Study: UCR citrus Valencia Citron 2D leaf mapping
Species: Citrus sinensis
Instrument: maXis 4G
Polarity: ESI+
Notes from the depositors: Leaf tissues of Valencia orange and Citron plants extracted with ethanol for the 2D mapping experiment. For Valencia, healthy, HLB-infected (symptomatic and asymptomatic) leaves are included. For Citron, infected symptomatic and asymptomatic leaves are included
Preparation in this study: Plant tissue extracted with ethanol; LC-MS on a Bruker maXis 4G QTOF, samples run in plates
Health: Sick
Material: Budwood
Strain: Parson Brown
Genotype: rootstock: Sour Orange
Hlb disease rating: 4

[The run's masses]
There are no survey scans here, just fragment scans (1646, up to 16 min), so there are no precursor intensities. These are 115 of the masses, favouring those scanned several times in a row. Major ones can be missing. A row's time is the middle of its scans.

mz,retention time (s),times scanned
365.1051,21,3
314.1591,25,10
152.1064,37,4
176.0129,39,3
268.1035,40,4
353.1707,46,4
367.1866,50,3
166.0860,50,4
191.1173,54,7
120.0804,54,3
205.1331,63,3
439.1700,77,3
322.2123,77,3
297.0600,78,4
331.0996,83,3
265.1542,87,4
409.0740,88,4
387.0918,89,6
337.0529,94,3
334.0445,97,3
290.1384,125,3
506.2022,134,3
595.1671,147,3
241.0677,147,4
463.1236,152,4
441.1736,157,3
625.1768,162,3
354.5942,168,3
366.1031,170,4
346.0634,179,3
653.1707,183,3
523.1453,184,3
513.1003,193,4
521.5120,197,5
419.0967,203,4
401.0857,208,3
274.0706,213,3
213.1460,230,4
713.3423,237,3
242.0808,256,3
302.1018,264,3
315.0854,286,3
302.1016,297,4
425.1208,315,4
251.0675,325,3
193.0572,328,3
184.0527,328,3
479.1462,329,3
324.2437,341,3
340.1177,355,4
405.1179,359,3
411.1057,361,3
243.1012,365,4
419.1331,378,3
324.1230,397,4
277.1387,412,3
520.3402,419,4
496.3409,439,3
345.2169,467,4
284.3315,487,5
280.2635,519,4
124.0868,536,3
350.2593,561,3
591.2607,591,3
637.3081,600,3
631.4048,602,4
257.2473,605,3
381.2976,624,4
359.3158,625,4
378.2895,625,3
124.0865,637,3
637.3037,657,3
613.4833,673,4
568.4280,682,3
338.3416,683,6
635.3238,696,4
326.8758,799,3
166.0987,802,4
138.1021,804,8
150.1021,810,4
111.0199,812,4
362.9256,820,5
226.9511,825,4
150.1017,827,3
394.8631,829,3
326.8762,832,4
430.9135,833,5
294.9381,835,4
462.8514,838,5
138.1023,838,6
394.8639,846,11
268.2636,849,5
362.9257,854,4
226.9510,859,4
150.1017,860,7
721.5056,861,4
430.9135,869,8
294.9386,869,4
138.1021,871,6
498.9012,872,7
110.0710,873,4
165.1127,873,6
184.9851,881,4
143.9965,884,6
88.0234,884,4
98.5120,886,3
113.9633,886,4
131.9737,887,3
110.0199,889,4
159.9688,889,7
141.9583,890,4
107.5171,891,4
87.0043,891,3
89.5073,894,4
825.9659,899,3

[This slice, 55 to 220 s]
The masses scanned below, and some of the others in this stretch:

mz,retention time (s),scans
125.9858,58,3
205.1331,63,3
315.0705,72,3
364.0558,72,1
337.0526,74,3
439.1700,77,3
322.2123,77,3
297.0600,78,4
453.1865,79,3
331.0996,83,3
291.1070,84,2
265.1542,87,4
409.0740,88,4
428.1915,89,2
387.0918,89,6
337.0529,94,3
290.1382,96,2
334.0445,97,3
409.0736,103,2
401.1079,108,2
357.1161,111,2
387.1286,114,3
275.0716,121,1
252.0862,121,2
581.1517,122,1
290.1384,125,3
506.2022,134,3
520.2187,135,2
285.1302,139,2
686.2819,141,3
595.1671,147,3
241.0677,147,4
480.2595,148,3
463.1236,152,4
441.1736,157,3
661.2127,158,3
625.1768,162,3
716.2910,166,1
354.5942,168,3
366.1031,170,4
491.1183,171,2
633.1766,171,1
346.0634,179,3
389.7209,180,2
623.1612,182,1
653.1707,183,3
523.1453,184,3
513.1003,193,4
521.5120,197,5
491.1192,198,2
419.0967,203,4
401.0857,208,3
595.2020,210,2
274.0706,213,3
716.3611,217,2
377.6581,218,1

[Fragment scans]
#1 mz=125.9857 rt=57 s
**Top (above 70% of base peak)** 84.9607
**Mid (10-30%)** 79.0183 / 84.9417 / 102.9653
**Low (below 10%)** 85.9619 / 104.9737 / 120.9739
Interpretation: Probably not a sample metabolite as such: calcium adduct ion, CaC3H4NO2+. A better scan would help confirm this.

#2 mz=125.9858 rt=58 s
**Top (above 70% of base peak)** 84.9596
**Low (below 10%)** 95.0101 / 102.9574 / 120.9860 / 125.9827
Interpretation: Probably not a sample metabolite as such: calcium adduct ion, CaC3H4NO2+. A better scan would help confirm this.

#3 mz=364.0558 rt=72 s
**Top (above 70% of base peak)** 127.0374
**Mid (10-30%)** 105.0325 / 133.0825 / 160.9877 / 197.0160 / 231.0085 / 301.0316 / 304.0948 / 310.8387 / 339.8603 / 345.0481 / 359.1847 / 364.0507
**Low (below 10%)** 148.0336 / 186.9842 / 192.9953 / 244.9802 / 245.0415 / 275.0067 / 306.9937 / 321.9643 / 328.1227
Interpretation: The ion is best explained as C16H12F2N3O3S+.
Annotated peaks: m/z 231.0085 C13H5F2S+ (C3H7N3O3 lost) | m/z 192.9953 C9H5O3S+ (C7H7F2N3 lost) | m/z 160.9877 C6H3F2OS+ | m/z 148.0336 C4H7FN3S+ | m/z 105.0325 C7H5O+

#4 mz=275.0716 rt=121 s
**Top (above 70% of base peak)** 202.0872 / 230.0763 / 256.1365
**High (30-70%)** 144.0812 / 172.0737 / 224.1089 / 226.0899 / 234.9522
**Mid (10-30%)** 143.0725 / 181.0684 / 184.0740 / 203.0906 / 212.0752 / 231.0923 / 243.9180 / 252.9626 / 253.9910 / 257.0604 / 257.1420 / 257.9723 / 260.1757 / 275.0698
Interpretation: Losses from the precursor: H2O to 257.0604. By mass alone: 144.0812 C10H10N+. No formula scored well. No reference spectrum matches.

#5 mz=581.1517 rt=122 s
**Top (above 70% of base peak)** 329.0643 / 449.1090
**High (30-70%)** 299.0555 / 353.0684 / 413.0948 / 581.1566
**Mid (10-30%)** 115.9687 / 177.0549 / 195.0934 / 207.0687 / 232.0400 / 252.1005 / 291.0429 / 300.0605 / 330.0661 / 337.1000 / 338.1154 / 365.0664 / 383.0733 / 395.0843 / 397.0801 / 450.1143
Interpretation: Losses from the precursor: C5H8O4 to 449.1090. No formula scored well. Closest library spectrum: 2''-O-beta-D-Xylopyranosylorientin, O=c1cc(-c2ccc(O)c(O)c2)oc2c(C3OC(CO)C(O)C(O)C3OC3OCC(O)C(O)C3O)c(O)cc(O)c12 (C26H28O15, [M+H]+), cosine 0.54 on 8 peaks; too weak to name it.

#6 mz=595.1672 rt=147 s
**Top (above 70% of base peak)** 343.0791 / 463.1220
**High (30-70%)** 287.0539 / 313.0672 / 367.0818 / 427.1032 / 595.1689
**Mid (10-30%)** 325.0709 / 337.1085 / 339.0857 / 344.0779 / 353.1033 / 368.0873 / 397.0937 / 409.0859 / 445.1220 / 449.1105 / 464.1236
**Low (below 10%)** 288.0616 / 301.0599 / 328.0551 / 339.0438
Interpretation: The ion is C27H31O15+.
Annotated peaks: m/z 595.1689 C27H31O15+ (precursor) | m/z 463.1220 C22H23O11+ (C5H8O4 lost) | m/z 449.1105 C21H21O11+ (C6H10O4 lost) | m/z 445.1220 C15H25O15+ (C12H6 lost) | m/z 427.1032 C22H19O9+ (C5H12O6 lost) | m/z 367.0818 C20H15O7+ | m/z 353.1033 C20H17O6+ | m/z 343.0791 C18H15O7+ | m/z 339.0857 C19H15O6+ | m/z 337.1085 C20H17O5+ | m/z 325.0709 C18H13O6+ | m/z 287.0539 C15H11O6+

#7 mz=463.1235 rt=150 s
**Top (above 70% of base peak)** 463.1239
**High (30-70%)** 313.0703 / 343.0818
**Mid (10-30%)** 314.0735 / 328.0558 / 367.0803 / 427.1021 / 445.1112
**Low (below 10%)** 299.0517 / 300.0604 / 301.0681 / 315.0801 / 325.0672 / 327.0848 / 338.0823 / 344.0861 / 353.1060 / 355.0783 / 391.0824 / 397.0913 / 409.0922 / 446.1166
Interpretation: The ion is C22H23O11+. Class: Flavonoids.
Annotated peaks: m/z 463.1239 C22H23O11+ (precursor) | m/z 445.1112 C22H21O10+ (H2O lost) | m/z 427.1021 C22H19O9+ (2 H2O lost) | m/z 409.0922 C22H17O8+ (3 H2O lost) | m/z 397.0913 C21H17O8+ | m/z 391.0824 C22H15O7+ | m/z 367.0803 C20H15O7+ | m/z 355.0783 C19H15O7+ (C3H8O4 lost) | m/z 343.0818 C18H15O7+ (C4H8O4 lost) | m/z 327.0848 C18H15O6+ (C4H8O5 lost) | m/z 313.0703 C17H13O6+ (C5H10O5 lost) | m/z 301.0681 C16H13O6+ (C6H10O5 lost)

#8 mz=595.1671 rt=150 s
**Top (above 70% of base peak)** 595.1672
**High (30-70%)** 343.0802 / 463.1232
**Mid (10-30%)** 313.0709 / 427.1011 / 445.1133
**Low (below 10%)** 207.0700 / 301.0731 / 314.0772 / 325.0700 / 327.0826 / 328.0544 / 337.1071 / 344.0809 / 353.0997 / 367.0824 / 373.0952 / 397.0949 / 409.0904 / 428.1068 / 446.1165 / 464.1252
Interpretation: The ion is C27H31O15+. Class: Flavonoids.
Annotated peaks: m/z 595.1672 C27H31O15+ (precursor) | m/z 463.1232 C22H23O11+ (C5H8O4 lost) | m/z 445.1133 C22H21O10+ (C5H10O5 lost) | m/z 427.1011 C22H19O9+ (C5H12O6 lost) | m/z 373.0952 C12H21O13+ | m/z 367.0824 C20H15O7+ | m/z 353.0997 C20H17O6+ | m/z 343.0802 C18H15O7+ | m/z 337.1071 C20H17O5+ | m/z 325.0700 C18H13O6+ | m/z 313.0709 C17H13O6+ | m/z 301.0731 C16H13O6+

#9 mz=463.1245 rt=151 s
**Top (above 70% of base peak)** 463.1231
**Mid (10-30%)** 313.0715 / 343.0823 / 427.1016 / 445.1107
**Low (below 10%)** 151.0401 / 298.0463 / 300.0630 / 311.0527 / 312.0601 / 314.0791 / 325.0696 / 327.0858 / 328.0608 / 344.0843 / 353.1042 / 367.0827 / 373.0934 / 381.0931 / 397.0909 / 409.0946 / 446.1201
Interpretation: The ion is C22H23O11+. Class: Flavonoids.
Annotated peaks: m/z 463.1231 C22H23O11+ (precursor) | m/z 445.1107 C22H21O10+ (H2O lost) | m/z 427.1016 C22H19O9+ (2 H2O lost) | m/z 409.0946 C22H17O8+ (3 H2O lost) | m/z 397.0909 C21H17O8+ | m/z 381.0931 C21H17O7+ | m/z 373.0934 C19H17O8+ (C3H6O3 lost) | m/z 367.0827 C20H15O7+ | m/z 343.0823 C18H15O7+ (C4H8O4 lost) | m/z 327.0858 C18H15O6+ (C4H8O5 lost) | m/z 325.0696 C18H13O6+ (C4H10O5 lost) | m/z 313.0715 C17H13O6+ (C5H10O5 lost) | m/z 311.0527 C17H11O6+ (C5H12O5 lost) | m/z 151.0401 C8H7O3+

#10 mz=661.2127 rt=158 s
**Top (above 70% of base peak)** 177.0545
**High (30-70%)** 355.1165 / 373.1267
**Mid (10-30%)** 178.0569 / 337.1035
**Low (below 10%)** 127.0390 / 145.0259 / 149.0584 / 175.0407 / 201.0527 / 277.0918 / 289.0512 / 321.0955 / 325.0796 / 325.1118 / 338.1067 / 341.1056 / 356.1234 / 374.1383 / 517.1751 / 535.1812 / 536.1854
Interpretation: The ion is C32H37O15+.
Annotated peaks: m/z 535.1812 C26H31O12+ (C6H6O3 lost) | m/z 373.1267 C20H21O7+ | m/z 355.1165 C20H19O6+ | m/z 325.1118 C12H21O10+ | m/z 201.0527 C12H9O3+ | m/z 177.0545 C10H9O3+

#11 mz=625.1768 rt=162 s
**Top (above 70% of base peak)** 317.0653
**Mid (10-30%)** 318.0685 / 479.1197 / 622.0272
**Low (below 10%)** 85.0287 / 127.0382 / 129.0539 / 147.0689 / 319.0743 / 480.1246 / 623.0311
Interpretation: Neutral formula C28H32O16 ([M+H]+); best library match isorhamnetin-3-O-rutinoside, SMILES c12c(O)cc(O)cc1oc(-c1ccc(O)c(OC)c1)c(OC1OC(COC3OC(C)C(O)C(O)C3O)C(O)C(O)C1O)c2=O. Isomers are not excluded.
Annotated peaks: m/z 479.1197 C22H23O12+ (C6H10O4 lost) | m/z 317.0653 C16H13O7+ | m/z 129.0539 C6H9O3+ | m/z 85.0287 C4H5O2+

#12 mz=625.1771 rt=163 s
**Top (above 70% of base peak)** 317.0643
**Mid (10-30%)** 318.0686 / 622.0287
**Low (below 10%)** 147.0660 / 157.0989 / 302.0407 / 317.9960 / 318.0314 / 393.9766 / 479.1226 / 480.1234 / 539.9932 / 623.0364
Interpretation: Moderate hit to isorhamnetin-3-O-rutinoside, c1(OC)cc(-c2oc3cc(O)cc(O)c3c(=O)c2OC2OC(COC3OC(C)C(O)C(O)C3O)C(O)C(O)C2O)ccc1O; C28H32O16 as [M+H]+. The formula is firmer than the structure. Could also be Isorhamnetin 3-O-neohesperidoside (COc1cc(-c2oc3cc(O)cc(O)c3c(=O)c2OC2OC(CO)C(O)C(O)C2OC2OC(C)C(O)C(O)C2O)ccc1O). (Phenylpropanoids and polyketides > Flavonoids).
Annotated peaks: m/z 317.0643 C16H13O7+ | m/z 147.0660 C6H11O4+

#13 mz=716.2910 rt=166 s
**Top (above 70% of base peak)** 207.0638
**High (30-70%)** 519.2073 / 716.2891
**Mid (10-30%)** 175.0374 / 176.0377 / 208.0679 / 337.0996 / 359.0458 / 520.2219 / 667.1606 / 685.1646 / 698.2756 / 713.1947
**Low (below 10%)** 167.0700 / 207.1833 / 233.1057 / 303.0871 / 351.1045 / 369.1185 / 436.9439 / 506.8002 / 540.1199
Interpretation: Best ion formula, uncertain: C36H46NO14+.
Annotated peaks: m/z 716.2891 C36H46NO14+ (precursor) | m/z 698.2756 C36H44NO13+ (H2O lost) | m/z 519.2073 C23H35O13+ (C13H11NO lost) | m/z 369.1185 C17H21O9+ | m/z 303.0871 C16H15O6+ | m/z 207.0638 C11H11O4+ | m/z 175.0374 C10H7O3+ | m/z 167.0700 C9H11O3+

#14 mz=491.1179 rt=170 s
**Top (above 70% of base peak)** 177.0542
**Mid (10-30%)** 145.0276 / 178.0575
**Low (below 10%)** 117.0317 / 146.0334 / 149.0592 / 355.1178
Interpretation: The ion is C23H23O12+. Class: Cinnamic acids and derivatives.
Annotated peaks: m/z 177.0542 C10H9O3+ | m/z 149.0592 C9H9O2+ | m/z 145.0276 C9H5O2+

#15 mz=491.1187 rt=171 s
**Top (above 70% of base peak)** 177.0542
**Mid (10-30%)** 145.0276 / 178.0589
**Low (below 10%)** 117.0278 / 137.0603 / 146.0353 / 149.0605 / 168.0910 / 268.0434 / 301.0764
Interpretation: The ion is C23H23O12+. Class: Cinnamic acids and derivatives.
Annotated peaks: m/z 177.0542 C10H9O3+ | m/z 149.0605 C9H9O2+ | m/z 145.0276 C9H5O2+

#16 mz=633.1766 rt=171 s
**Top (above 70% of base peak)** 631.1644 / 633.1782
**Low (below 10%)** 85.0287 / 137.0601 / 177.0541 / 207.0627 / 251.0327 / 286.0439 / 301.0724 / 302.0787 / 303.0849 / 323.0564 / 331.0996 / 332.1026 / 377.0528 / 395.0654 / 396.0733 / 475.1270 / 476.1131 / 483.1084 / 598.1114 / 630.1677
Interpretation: The ion is C28H34NaO15+.

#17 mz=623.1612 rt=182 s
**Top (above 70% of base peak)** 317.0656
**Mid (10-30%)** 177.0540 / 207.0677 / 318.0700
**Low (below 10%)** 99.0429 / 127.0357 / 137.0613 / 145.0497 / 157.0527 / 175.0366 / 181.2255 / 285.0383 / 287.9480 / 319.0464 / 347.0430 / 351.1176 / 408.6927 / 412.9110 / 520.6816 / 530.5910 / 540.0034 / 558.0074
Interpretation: The ion is C28H31O16+.
Annotated peaks: m/z 347.0430 C9H15O14+ | m/z 319.0464 C15H11O8+ | m/z 317.0656 C16H13O7+ | m/z 285.0383 C15H9O6+ | m/z 177.0540 C10H9O3+ | m/z 145.0497 C6H9O4+ | m/z 99.0429 C5H7O2+

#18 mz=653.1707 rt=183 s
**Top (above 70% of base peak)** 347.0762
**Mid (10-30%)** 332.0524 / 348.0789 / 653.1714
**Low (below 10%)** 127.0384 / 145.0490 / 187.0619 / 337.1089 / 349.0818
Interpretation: The ion is C29H33O17+.
Annotated peaks: m/z 653.1714 C29H33O17+ (precursor) | m/z 347.0762 C17H15O8+ | m/z 145.0490 C6H9O4+ | m/z 127.0384 C6H7O3+

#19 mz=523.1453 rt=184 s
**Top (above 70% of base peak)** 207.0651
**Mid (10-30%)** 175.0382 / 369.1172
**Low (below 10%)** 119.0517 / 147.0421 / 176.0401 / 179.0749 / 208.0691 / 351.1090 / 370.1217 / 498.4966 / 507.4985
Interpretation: Ion C24H27O13+, likely [M+H]+ of C24H26O13; structure open. Class: Organooxygen compounds.
Annotated peaks: m/z 369.1172 C17H21O9+ (C7H6O4 lost) | m/z 351.1090 C17H19O8+ (C7H8O5 lost) | m/z 207.0651 C11H11O4+ | m/z 175.0382 C10H7O3+

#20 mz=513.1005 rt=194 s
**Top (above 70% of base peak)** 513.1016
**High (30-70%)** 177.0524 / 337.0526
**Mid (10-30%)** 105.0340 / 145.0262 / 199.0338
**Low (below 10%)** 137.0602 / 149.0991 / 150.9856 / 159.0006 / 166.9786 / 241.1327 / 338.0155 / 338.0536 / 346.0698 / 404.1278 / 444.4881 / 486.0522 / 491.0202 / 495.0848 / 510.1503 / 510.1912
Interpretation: The ion is C23H22NaO12+.
Annotated peaks: m/z 513.1016 C23H22NaO12+ (precursor) | m/z 495.0848 C23H20NaO11+ (H2O lost) | m/z 177.0524 C8H10NaO3+ | m/z 145.0262 C7H6NaO2+ | m/z 137.0602 C8H9O2+ | m/z 105.0340 C7H5O+

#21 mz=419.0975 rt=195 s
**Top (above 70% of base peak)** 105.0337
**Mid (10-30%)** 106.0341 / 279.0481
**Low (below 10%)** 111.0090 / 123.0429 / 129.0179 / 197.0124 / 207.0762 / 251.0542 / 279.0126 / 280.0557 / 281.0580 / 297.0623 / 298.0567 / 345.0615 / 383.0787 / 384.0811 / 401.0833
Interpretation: The ion is C20H19O10+. Class: Organooxygen compounds.
Annotated peaks: m/z 401.0833 C20H17O9+ (H2O lost) | m/z 383.0787 C20H15O8+ (2 H2O lost) | m/z 297.0623 C13H13O8+ (C7H6O2 lost) | m/z 279.0481 C13H11O7+ (C7H8O3 lost) | m/z 251.0542 C12H11O6+ (C8H8O4 lost) | m/z 123.0429 C7H7O2+ | m/z 105.0337 C7H5O+

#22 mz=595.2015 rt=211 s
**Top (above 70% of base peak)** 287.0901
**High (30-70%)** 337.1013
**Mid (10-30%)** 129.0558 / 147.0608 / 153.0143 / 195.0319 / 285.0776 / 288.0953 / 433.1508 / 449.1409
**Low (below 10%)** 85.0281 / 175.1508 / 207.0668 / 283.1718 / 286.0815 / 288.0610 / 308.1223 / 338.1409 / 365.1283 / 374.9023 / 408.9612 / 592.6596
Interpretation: The ion is C28H35O14+. Class: Flavonoids.
Annotated peaks: m/z 449.1409 C22H25O10+ (C6H10O4 lost) | m/z 433.1508 C22H25O9+ (C6H10O5 lost) | m/z 365.1283 C11H25O13+ | m/z 287.0901 C16H15O5+ | m/z 285.0776 C16H13O5+ | m/z 207.0668 C11H11O4+ | m/z 129.0558 C6H9O3+ | m/z 85.0281 C4H5O2+

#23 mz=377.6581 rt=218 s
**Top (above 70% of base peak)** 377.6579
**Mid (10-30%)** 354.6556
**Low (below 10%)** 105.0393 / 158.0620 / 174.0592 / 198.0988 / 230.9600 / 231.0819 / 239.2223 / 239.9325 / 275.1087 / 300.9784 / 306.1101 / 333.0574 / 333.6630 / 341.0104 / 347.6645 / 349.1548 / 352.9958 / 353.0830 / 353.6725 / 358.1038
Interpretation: No formula scored well. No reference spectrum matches.

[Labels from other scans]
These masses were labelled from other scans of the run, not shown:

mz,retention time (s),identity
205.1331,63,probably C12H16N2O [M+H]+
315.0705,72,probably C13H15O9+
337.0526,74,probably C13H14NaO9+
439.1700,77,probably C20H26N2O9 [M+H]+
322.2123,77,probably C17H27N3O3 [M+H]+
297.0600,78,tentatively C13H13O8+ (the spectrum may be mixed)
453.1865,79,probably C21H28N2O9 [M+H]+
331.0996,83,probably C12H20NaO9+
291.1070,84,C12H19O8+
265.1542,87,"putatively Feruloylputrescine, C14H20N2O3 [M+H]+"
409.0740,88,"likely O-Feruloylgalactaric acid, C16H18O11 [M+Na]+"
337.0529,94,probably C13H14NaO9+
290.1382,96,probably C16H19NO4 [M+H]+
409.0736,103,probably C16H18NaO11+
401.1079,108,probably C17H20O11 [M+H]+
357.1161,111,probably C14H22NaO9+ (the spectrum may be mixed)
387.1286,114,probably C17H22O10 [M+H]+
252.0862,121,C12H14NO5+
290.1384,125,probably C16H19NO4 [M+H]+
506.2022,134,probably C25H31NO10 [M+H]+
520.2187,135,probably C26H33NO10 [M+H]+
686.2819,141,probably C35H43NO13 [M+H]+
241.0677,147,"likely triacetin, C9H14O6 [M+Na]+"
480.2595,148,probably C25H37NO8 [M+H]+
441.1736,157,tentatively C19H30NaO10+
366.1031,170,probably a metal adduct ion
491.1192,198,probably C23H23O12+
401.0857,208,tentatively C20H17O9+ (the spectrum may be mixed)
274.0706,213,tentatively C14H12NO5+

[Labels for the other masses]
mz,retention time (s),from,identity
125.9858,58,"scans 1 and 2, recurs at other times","probably a calcium adduct ion (perhaps background, or a peak's tail)"
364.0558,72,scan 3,C16H12F2N3O3S+
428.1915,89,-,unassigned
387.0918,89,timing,probably [M+H]+ of the molecule that gives 409.0740 (likely O-Feruloylgalactaric acid)
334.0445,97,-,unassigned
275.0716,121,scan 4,unassigned
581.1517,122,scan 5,unassigned
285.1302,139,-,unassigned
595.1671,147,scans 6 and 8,C27H31O15+
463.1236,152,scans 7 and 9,C22H23O11+
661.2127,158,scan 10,C32H37O15+
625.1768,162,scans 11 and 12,"putatively isorhamnetin-3-O-rutinoside or an isomer, C28H32O16 [M+H]+"
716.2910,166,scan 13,tentatively C36H46NO14+
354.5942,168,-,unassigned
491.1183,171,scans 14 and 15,C23H23O12+
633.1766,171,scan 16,probably C28H34NaO15+
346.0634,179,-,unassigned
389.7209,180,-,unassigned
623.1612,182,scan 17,C28H31O16+
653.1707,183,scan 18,C29H33O17+
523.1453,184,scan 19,probably C24H26O13 [M+H]+
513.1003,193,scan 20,C23H22NaO12+
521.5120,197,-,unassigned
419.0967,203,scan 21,C20H19O10+
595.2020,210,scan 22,C28H35O14+
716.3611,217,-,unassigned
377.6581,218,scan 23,unassigned

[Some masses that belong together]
- At 88 s, 2 masses probably come from one molecule, likely O-Feruloylgalactaric acid (C16H18O11): 409.0740 [M+Na]+ and 387.0918 [M+H]+.